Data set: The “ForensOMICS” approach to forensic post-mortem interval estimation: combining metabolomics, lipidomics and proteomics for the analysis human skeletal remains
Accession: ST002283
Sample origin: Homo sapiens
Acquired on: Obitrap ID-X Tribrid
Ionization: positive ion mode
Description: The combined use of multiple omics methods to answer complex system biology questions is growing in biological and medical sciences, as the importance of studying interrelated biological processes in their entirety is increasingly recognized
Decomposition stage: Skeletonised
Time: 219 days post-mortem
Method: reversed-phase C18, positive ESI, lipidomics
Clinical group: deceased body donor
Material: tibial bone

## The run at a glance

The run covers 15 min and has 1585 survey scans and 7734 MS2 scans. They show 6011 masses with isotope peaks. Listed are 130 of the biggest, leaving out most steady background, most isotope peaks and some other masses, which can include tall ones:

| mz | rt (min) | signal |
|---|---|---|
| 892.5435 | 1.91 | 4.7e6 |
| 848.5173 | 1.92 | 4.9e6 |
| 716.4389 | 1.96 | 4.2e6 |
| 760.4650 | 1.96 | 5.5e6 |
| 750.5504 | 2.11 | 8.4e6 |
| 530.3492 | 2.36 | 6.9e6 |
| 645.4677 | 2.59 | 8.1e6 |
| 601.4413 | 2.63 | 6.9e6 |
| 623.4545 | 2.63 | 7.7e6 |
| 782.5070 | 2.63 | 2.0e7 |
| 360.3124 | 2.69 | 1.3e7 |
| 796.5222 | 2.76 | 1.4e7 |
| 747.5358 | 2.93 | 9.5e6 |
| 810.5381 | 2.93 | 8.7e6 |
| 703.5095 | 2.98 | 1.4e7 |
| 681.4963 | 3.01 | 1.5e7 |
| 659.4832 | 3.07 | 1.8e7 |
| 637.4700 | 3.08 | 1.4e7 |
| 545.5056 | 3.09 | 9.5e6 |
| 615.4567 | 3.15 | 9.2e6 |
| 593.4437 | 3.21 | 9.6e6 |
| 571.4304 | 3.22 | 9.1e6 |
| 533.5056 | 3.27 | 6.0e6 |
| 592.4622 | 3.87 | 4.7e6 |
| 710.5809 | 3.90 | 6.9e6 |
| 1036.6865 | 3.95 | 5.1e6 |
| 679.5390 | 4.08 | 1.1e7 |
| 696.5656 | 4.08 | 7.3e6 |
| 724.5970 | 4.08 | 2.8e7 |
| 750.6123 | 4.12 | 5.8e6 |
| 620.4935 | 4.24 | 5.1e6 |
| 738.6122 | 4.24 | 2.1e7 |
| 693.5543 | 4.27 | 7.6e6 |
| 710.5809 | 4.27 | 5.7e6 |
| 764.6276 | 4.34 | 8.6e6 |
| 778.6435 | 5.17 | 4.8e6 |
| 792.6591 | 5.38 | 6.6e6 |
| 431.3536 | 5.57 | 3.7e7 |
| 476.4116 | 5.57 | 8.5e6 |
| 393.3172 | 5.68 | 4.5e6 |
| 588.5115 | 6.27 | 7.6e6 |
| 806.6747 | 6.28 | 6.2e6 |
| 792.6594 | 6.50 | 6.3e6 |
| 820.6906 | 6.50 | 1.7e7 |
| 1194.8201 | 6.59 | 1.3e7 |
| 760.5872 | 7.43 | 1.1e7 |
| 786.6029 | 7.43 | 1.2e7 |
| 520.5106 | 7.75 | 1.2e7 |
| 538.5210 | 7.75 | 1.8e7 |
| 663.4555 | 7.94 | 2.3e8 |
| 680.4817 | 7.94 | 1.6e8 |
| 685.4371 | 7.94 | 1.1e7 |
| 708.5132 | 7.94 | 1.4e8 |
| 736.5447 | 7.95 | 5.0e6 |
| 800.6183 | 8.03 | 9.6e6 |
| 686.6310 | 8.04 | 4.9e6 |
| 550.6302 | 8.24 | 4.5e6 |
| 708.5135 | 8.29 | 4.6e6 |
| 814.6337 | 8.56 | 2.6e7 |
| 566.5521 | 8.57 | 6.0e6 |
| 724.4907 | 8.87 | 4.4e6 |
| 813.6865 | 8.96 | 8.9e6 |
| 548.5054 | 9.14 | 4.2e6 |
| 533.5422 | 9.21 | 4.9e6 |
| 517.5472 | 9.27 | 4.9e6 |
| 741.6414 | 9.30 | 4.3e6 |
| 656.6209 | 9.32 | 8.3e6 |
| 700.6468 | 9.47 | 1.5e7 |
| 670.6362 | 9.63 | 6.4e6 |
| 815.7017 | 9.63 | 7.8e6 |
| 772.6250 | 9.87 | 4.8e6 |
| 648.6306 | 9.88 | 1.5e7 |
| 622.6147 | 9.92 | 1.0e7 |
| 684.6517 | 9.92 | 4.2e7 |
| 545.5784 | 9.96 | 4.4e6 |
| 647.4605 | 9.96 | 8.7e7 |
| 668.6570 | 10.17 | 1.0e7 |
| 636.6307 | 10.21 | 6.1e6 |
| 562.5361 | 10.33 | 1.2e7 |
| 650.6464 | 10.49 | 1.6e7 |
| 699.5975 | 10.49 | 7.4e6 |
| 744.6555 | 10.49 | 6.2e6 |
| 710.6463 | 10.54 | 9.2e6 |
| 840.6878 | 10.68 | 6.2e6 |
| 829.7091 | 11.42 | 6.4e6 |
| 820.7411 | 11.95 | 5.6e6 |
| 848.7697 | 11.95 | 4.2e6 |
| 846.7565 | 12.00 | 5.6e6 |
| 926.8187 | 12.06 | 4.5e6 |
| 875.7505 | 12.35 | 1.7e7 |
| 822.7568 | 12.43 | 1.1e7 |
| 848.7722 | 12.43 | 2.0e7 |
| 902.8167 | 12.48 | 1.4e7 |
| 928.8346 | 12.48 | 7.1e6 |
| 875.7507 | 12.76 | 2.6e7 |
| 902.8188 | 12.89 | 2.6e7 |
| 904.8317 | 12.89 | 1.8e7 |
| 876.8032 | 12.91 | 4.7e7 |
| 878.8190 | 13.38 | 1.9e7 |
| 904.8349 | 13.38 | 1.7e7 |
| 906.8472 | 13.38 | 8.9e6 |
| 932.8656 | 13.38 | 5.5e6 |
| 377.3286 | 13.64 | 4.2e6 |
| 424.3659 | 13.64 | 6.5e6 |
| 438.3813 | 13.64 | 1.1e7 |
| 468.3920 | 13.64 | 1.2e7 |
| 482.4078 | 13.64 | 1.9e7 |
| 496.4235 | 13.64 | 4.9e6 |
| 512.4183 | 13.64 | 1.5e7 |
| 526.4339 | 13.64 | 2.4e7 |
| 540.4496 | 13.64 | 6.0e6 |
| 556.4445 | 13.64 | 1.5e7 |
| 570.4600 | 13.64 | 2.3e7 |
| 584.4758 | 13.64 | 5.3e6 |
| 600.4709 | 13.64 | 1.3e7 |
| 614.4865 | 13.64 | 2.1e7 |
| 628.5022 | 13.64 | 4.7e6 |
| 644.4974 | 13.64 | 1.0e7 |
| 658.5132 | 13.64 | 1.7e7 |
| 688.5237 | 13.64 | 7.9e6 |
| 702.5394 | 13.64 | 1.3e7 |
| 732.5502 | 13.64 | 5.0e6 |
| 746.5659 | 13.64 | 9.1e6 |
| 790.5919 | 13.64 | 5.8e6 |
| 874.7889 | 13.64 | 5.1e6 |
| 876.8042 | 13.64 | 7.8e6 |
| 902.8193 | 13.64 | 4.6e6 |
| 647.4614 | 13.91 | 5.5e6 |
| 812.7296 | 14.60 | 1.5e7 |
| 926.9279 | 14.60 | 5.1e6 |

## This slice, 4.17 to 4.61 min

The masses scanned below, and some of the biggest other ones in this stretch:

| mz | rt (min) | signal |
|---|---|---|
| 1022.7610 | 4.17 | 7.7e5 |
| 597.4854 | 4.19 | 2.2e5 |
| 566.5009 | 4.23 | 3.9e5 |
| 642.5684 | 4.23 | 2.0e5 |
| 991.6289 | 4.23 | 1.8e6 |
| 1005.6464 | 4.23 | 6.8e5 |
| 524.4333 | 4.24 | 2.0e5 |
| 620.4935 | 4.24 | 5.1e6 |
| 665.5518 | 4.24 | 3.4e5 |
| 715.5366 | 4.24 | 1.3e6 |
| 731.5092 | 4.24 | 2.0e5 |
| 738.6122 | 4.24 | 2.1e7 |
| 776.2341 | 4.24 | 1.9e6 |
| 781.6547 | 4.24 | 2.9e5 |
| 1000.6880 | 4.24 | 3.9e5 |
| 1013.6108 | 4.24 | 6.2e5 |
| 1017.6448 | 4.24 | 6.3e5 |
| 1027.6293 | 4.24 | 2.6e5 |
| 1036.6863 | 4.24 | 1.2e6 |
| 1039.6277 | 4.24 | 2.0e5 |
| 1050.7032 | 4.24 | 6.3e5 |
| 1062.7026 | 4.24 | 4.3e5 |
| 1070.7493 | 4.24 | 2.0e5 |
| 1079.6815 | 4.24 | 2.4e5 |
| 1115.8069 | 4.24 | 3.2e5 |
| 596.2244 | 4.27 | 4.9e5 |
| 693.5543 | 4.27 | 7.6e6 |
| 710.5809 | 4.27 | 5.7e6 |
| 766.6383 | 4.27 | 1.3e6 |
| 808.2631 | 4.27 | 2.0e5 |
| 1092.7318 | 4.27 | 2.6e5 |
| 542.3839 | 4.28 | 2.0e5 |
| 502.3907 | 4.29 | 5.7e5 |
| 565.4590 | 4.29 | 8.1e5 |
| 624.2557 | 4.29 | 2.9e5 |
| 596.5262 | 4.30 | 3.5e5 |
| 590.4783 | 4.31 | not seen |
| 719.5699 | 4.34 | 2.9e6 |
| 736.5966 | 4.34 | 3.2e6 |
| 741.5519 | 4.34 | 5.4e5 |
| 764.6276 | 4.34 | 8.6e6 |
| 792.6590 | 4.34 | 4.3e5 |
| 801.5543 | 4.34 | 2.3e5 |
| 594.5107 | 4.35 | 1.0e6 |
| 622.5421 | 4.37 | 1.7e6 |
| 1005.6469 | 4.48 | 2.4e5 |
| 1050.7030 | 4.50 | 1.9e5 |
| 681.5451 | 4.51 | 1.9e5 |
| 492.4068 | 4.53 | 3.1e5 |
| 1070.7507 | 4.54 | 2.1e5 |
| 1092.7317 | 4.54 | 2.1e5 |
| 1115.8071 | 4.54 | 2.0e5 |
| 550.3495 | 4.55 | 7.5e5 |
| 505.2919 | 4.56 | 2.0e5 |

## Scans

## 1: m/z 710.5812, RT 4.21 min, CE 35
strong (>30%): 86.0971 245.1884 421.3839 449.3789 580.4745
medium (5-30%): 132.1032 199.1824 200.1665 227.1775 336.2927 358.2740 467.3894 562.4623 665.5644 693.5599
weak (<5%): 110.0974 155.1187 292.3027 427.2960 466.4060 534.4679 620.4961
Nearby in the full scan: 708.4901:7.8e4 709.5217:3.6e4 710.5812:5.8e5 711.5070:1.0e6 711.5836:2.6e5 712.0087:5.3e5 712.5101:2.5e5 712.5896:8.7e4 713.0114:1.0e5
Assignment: C39H76N5O6+; most likely C39H72N4O6 as [M+NH4]+. No structure assigned. This ion alone may not settle the call.
Annotated peaks: 534.4679 = C37H60NO+; 358.2740 = C23H36NO2+; 245.1884 = C15H23N3+•; 86.0971 = C5H12N+

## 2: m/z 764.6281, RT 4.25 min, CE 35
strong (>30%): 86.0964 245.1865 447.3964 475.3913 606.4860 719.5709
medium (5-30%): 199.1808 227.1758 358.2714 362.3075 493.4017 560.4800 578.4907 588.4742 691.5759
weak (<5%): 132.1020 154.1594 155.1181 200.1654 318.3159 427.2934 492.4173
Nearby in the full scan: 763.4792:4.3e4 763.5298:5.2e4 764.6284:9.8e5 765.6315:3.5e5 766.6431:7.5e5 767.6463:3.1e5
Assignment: Precursor loses C2H7N to 719.5709. Low-mass fragments fit 86.0964 C5H12N+.

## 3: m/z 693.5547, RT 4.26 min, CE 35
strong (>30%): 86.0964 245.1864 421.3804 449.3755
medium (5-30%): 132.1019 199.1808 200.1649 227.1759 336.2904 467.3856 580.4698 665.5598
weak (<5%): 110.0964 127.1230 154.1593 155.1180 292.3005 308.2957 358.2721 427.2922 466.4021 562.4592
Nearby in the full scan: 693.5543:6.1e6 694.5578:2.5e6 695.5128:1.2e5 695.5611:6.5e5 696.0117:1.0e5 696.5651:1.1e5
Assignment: Comes out with scan 1, and the two masses fit one molecule, C39H72N4O6, as [M+NH4]+ there and [M+H]+ here. The ion is then C39H73N4O6+.
Annotated peaks: 665.5598 = C38H73N4O5+ (CO lost); 580.4698 = C33H62N3O5+; 467.3856 = C27H51N2O4+; 449.3755 = C27H49N2O3+; 421.3804 = C26H49N2O2+; 336.2904 = C21H38NO2+; 245.1864 = C12H25N2O3+; 227.1759 = C12H23N2O2+; 200.1649 = C11H22NO2+; 199.1808 = C11H23N2O+; 132.1019 = C6H14NO2+; 86.0964 = C5H12N+

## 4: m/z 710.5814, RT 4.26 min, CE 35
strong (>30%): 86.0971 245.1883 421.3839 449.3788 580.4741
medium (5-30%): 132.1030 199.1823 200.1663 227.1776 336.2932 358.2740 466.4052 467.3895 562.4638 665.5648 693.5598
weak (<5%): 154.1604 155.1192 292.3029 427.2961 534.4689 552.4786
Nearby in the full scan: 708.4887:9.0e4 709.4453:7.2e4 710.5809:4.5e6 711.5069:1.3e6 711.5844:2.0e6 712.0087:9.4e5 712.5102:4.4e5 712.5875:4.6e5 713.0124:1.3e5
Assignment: C39H76N5O6+; most likely C39H72N4O6 as [M+NH4]+. No structure assigned. This ion alone may not settle the call.
Annotated peaks: 358.2740 = C23H36NO2+; 245.1883 = C15H23N3+•; 132.1030 = C6H14NO2+; 86.0971 = C5H12N+

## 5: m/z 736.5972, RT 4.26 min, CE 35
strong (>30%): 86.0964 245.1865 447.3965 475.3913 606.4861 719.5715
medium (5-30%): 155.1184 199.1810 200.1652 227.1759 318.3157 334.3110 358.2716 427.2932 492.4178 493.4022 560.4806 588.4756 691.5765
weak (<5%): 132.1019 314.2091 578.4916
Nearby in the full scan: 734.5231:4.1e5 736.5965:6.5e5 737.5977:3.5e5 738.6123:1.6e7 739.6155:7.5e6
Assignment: Precursor loses NH3 to 719.5715, CH3NO to 691.5765. Low-mass fragments fit 155.1184 C8H15N2O+, 86.0964 C5H12N+. Ranked ion formulas (unconfirmed): C44H79N3NaO4+, score 0.08.

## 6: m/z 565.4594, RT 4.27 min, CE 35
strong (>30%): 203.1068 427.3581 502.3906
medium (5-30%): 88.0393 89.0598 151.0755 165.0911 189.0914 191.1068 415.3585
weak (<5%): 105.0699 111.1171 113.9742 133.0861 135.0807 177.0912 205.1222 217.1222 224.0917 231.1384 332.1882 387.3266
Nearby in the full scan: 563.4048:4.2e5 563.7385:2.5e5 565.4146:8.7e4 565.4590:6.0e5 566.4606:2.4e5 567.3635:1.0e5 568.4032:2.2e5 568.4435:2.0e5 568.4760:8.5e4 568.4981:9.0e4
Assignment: Ranked ion formulas (unconfirmed): C33H61N2O5+, score 0.83. If C33H61N2O5+: fragment formulas: 502.3906 C31H52NO4+, 415.3585 C28H47O2+, 387.3266 C26H43O2+, 224.0917 C11H14NO4+, 203.1068 C13H15O2+, 191.1068 C12H15O2+, 189.0914 C12H13O2+, 177.0912 C11H13O2+, 165.0911 C10H13O2+, 151.0755 C9H11O2+, 105.0699 C8H9+, 88.0393 C3H6NO2+.

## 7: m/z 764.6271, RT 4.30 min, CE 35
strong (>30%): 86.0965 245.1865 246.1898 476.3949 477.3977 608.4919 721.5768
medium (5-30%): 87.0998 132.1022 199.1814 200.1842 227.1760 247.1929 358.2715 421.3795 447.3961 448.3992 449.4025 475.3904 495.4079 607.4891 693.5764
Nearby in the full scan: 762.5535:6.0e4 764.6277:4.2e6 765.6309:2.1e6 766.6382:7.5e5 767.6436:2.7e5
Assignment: Low-mass fragments fit 132.1022 C6H14NO2+, 86.0965 C5H12N+.

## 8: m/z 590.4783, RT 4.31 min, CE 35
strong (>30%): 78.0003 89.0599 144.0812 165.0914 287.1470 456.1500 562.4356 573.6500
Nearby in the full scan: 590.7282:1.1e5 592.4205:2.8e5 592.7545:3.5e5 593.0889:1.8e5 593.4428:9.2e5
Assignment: Ion formula probably C36H64NO5+. A better scan would help confirm this.

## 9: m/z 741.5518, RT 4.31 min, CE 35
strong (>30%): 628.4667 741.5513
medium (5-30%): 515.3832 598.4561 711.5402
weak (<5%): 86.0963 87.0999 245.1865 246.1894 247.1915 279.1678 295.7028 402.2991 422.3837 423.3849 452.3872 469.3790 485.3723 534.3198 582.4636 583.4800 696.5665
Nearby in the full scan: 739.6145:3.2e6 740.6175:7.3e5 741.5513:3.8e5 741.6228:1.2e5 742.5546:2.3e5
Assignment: Precursor loses CH2O to 711.5402. Low-mass fragments fit 86.0963 C5H12N+.

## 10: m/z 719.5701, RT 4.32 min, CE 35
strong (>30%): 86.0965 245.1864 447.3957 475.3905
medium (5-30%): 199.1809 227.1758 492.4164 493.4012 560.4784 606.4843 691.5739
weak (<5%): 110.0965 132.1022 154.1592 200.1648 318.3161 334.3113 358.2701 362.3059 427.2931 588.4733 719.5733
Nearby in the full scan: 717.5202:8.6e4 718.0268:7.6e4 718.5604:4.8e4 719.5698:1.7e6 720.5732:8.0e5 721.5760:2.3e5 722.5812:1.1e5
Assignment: Low-mass fragments fit 86.0965 C5H12N+. Ranked ion formulas (unconfirmed): C39H80N2O7P+, score 0.27; C41H75N4O6+, score 0.23.

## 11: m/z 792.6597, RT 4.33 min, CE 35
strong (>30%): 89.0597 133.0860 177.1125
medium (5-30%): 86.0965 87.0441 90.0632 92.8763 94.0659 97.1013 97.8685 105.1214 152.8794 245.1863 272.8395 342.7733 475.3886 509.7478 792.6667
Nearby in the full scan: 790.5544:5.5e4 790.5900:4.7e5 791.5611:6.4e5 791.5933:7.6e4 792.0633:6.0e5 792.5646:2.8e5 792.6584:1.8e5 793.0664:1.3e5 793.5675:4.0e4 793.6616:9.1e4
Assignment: Low-mass fragments fit 97.1013 C7H13+, 89.0597 C4H9O2+, 87.0441 C4H7O2+, 86.0965 C5H12N+. The spectrum may be mixed.

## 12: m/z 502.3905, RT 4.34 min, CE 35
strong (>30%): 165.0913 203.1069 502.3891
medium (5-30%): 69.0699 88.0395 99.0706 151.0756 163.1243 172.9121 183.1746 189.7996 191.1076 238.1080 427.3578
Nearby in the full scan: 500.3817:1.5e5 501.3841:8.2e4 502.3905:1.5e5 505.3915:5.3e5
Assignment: Ion formula probably C31H52NO4+.
Annotated peaks: 502.3891 = C31H52NO4+ precursor; 427.3578 = C29H47O2+ (C2H5NO2 lost); 238.1080 = C12H16NO4+; 203.1069 = C13H15O2+; 191.1076 = C12H15O2+; 183.1746 = C12H23O+; 165.0913 = C10H13O2+; 151.0756 = C9H11O2+; 88.0395 = C3H6NO2+; 69.0699 = C5H9+

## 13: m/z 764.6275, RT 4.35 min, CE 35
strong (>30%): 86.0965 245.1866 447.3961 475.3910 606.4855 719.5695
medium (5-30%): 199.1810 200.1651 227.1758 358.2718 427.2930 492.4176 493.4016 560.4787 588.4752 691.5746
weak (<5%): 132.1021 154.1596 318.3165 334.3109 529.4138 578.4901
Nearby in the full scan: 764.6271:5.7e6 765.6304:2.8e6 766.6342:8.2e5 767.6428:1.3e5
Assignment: Precursor loses C2H7N to 719.5695. Low-mass fragments fit 86.0965 C5H12N+.

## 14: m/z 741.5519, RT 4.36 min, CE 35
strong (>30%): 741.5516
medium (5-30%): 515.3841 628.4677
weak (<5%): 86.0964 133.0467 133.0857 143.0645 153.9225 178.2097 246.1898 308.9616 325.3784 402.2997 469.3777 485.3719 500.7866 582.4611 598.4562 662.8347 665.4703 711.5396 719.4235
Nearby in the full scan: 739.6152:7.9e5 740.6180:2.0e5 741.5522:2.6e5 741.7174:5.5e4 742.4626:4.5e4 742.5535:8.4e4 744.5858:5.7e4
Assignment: Precursor loses CH2O to 711.5396. Low-mass fragments fit 86.0964 C5H12N+.

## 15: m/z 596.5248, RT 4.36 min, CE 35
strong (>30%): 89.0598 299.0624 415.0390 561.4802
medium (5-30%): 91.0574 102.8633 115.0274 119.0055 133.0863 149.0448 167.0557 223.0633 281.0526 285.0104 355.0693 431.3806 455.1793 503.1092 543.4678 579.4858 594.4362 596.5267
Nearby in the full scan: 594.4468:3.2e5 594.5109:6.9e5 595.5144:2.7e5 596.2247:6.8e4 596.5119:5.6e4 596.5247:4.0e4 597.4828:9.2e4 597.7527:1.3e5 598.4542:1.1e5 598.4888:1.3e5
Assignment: Low-mass fragments fit 149.0448 C5H9O5+, 89.0598 C4H9O2+. The spectrum may be mixed.

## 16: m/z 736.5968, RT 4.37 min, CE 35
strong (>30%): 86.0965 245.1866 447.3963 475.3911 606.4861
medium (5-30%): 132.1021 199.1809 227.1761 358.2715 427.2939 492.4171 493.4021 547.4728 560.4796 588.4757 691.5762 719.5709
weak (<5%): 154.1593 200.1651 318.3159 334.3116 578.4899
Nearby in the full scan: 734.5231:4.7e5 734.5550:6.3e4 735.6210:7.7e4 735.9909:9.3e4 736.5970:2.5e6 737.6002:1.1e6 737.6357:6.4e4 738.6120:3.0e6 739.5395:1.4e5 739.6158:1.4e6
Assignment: Precursor loses NH3 to 719.5709. Low-mass fragments fit 132.1021 C6H14NO2+, 86.0965 C5H12N+.

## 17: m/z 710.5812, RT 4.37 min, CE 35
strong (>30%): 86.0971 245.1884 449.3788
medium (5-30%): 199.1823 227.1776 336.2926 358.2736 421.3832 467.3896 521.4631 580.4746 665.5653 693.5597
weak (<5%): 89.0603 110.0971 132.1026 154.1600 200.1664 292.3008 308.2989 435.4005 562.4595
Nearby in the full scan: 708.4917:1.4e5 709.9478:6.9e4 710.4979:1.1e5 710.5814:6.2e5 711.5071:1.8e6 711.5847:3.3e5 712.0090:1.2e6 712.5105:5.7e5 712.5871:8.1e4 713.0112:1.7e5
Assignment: Ion formula probably C39H76N5O6+.
Annotated peaks: 562.4595 = C33H60N3O4+; 521.4631 = C27H61N4O5+; 358.2736 = C23H36NO2+; 292.3008 = C20H38N+; 245.1884 = C15H23N3+•; 86.0971 = C5H12N+
Structure candidates for C39H72N4O6 [M+NH4]+, most likely first: CCCCCCCCCCCCC1CC(=O)NC(CC(C)C)C(=O)NC(CC(C)C)C(=O)NC(CC(C)C)C(=O)NC(CC(C)C)C(=O)O1 (in silico), p=0.10; not listed, p=0.90

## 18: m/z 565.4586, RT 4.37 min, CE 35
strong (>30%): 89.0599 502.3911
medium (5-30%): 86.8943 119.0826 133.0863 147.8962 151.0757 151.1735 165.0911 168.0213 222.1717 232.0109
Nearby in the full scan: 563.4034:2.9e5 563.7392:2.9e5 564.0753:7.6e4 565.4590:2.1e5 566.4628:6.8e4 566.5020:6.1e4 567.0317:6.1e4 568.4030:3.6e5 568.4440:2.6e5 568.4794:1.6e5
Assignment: Low-mass fragments fit 151.0757 C9H11O2+, 89.0599 C4H9O2+.

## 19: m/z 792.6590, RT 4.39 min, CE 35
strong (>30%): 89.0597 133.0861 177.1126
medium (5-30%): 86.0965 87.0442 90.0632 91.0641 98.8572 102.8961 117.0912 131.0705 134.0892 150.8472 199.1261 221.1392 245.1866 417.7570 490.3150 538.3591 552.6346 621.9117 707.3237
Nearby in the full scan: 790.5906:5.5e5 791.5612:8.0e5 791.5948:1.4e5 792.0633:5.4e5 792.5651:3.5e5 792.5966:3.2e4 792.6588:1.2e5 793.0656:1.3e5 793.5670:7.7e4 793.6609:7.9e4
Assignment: Low-mass fragments fit 131.0705 C6H11O3+, 117.0912 C6H13O2+, 89.0597 C4H9O2+, 87.0442 C4H7O2+, 86.0965 C5H12N+. The spectrum may be mixed.

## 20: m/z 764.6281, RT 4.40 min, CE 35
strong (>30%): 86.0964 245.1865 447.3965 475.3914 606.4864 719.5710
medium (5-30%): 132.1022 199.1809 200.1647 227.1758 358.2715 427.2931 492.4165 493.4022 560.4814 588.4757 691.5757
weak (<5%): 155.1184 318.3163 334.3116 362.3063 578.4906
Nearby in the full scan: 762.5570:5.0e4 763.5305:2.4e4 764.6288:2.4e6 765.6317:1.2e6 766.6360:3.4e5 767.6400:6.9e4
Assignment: Precursor loses C2H7N to 719.5710. Low-mass fragments fit 132.1022 C6H14NO2+, 86.0964 C5H12N+.

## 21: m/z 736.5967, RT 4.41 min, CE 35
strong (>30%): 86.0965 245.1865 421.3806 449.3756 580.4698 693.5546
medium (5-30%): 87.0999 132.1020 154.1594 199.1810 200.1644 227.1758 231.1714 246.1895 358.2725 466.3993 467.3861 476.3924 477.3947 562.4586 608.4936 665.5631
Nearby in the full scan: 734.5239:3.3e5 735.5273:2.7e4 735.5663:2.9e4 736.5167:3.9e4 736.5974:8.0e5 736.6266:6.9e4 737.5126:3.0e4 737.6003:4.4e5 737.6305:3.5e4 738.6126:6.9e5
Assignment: Low-mass fragments fit 154.1594 C10H20N+, 132.1020 C6H14NO2+, 86.0965 C5H12N+.

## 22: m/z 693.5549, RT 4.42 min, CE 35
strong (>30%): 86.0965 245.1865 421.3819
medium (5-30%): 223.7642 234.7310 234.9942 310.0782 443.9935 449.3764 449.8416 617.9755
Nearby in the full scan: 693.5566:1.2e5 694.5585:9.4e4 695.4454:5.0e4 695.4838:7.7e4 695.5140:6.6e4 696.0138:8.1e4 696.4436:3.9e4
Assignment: This mass peaks at the same time as that of scan 1, and together they fit one molecule, C39H72N4O6, as [M+NH4]+ there and [M+H]+ here. Going by this scan only: Low-mass fragments fit 86.0965 C5H12N+. Ranked ion formulas (unconfirmed): C37H78N2O7P+, score 0.50.

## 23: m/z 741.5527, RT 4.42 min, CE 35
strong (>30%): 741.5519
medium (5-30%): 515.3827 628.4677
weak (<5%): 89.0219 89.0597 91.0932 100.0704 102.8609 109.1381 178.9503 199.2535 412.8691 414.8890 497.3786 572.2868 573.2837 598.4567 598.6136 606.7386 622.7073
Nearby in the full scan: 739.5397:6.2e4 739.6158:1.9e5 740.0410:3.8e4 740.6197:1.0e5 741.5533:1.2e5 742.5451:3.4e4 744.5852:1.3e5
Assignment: Ion formula probably C39H79N2NaO7P+. This ion alone may not settle the call.
Annotated peaks: 741.5519 = C39H79N2NaO7P+ precursor; 628.4677 = C33H68NNaO6P+; 598.4567 = C32H66NNaO5P+

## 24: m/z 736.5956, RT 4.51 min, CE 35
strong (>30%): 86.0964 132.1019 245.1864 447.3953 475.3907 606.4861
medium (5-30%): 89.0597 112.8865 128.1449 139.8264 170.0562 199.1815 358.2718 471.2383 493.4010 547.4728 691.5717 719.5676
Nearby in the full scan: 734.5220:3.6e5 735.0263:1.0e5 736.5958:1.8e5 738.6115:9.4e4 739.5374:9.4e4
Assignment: Comes out with scan 23, and together they fit one molecule, C39H79N2O7P, as [M+Na]+ there and [M+NH4]+ here. From this scan alone: Precursor loses NH3 to 719.5676, CH3NO to 691.5717. Low-mass fragments fit 170.0562 C6H8N3O3+, 132.1019 C6H14NO2+, 89.0597 C4H9O2+, 86.0964 C5H12N+.

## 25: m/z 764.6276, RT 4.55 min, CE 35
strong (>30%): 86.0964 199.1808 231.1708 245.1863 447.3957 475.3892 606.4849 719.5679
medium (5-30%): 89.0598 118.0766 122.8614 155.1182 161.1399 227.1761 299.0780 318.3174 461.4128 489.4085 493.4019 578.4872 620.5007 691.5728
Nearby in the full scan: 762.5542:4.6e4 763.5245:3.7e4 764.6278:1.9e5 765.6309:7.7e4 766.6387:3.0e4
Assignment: Precursor loses C2H7N to 719.5679. Low-mass fragments fit 161.1399 C6H17N4O+, 155.1182 C8H15N2O+, 89.0598 C4H9O2+, 86.0964 C5H12N+.

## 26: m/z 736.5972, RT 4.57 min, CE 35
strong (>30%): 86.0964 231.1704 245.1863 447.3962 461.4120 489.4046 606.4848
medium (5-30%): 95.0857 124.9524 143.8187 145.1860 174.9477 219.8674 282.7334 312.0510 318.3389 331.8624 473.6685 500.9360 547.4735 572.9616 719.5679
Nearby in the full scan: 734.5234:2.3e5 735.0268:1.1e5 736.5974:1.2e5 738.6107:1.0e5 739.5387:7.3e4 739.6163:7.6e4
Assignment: Elutes with scan 23, and together they fit one molecule, C39H79N2O7P, as [M+Na]+ there and [M+NH4]+ here. So this ion is probably C39H83N3O7P+.
Annotated peaks: 719.5679 = C39H80N2O7P+ (NH3 lost); 606.4848 = C33H69NO6P+; 461.4120 = C27H58O3P+; 447.3962 = C26H56O3P+; 245.1863 = C12H25N2O3+; 231.1704 = C11H23N2O3+; 95.0857 = C7H11+; 86.0964 = C5H12N+

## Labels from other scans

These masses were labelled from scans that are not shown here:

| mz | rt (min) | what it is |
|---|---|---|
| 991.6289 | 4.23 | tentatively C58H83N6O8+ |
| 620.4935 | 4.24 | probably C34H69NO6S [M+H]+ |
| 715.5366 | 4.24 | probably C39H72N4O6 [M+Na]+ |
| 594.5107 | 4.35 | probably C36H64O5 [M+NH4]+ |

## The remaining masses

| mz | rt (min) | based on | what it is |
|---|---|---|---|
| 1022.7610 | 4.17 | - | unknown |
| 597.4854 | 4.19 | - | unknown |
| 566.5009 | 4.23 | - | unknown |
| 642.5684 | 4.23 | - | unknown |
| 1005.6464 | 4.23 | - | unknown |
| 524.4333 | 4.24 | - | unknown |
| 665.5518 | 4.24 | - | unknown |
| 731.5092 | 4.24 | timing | probably [M+K]+ of the molecule that gives 715.5366 (C39H72N4O6) |
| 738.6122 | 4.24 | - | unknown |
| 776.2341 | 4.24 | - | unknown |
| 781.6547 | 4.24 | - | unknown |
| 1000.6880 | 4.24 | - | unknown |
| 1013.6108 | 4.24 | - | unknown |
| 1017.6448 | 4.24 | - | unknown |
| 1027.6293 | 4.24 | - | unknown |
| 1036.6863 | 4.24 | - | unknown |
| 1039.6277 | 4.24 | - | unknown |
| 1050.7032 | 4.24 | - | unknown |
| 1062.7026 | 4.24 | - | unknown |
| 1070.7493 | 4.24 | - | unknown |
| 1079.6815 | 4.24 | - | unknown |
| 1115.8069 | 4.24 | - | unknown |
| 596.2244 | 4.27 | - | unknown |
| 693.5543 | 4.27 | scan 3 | probably C39H72N4O6 [M+H]+ |
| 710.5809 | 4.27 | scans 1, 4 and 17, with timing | probably [M+NH4]+ of the molecule that gives 693.5543 (C39H72N4O6) |
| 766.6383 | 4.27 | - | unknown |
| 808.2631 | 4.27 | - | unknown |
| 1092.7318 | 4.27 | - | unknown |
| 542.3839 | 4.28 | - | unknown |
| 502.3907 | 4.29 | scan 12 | tentatively C31H52NO4+ |
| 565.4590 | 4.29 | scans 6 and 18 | unknown |
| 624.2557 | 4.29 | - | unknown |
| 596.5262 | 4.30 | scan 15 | unknown |
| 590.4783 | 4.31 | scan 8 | tentatively C36H64NO5+ (not in the survey scan, so doubtful) |
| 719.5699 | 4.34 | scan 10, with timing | probably [M+H]+ of the molecule that gives 736.5966 (tentatively C39H79N2O7P) |
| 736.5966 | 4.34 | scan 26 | tentatively C39H83N3O7P+, which with 719.5699 and 741.5519 fits [M+NH4]+ of C39H79N2O7P |
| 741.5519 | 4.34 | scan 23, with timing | probably [M+Na]+ of the molecule that gives 736.5966 (tentatively C39H79N2O7P) |
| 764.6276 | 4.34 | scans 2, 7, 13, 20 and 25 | unknown |
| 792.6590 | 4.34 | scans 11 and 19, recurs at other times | unknown (perhaps background, or a peak's tail) |
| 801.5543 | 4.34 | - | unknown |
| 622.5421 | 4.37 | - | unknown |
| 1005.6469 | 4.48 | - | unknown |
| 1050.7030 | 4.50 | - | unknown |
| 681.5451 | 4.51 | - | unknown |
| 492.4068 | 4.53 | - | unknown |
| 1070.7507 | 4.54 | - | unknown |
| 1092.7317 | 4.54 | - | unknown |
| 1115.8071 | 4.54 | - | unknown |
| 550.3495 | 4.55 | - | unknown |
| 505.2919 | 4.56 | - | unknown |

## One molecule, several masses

- At 4.24 min, 2 masses probably come from one molecule, C39H72N4O6: 715.5366 [M+Na]+ and 731.5092 [M+K]+.
- At 4.27 min, 2 masses probably come from one molecule, C39H72N4O6: 693.5543 [M+H]+ and 710.5809 [M+NH4]+.
- At 4.34 min, 3 masses probably come from one molecule, C39H79N2O7P: 736.5966 [M+NH4]+, 719.5699 [M+H]+ and 741.5519 [M+Na]+.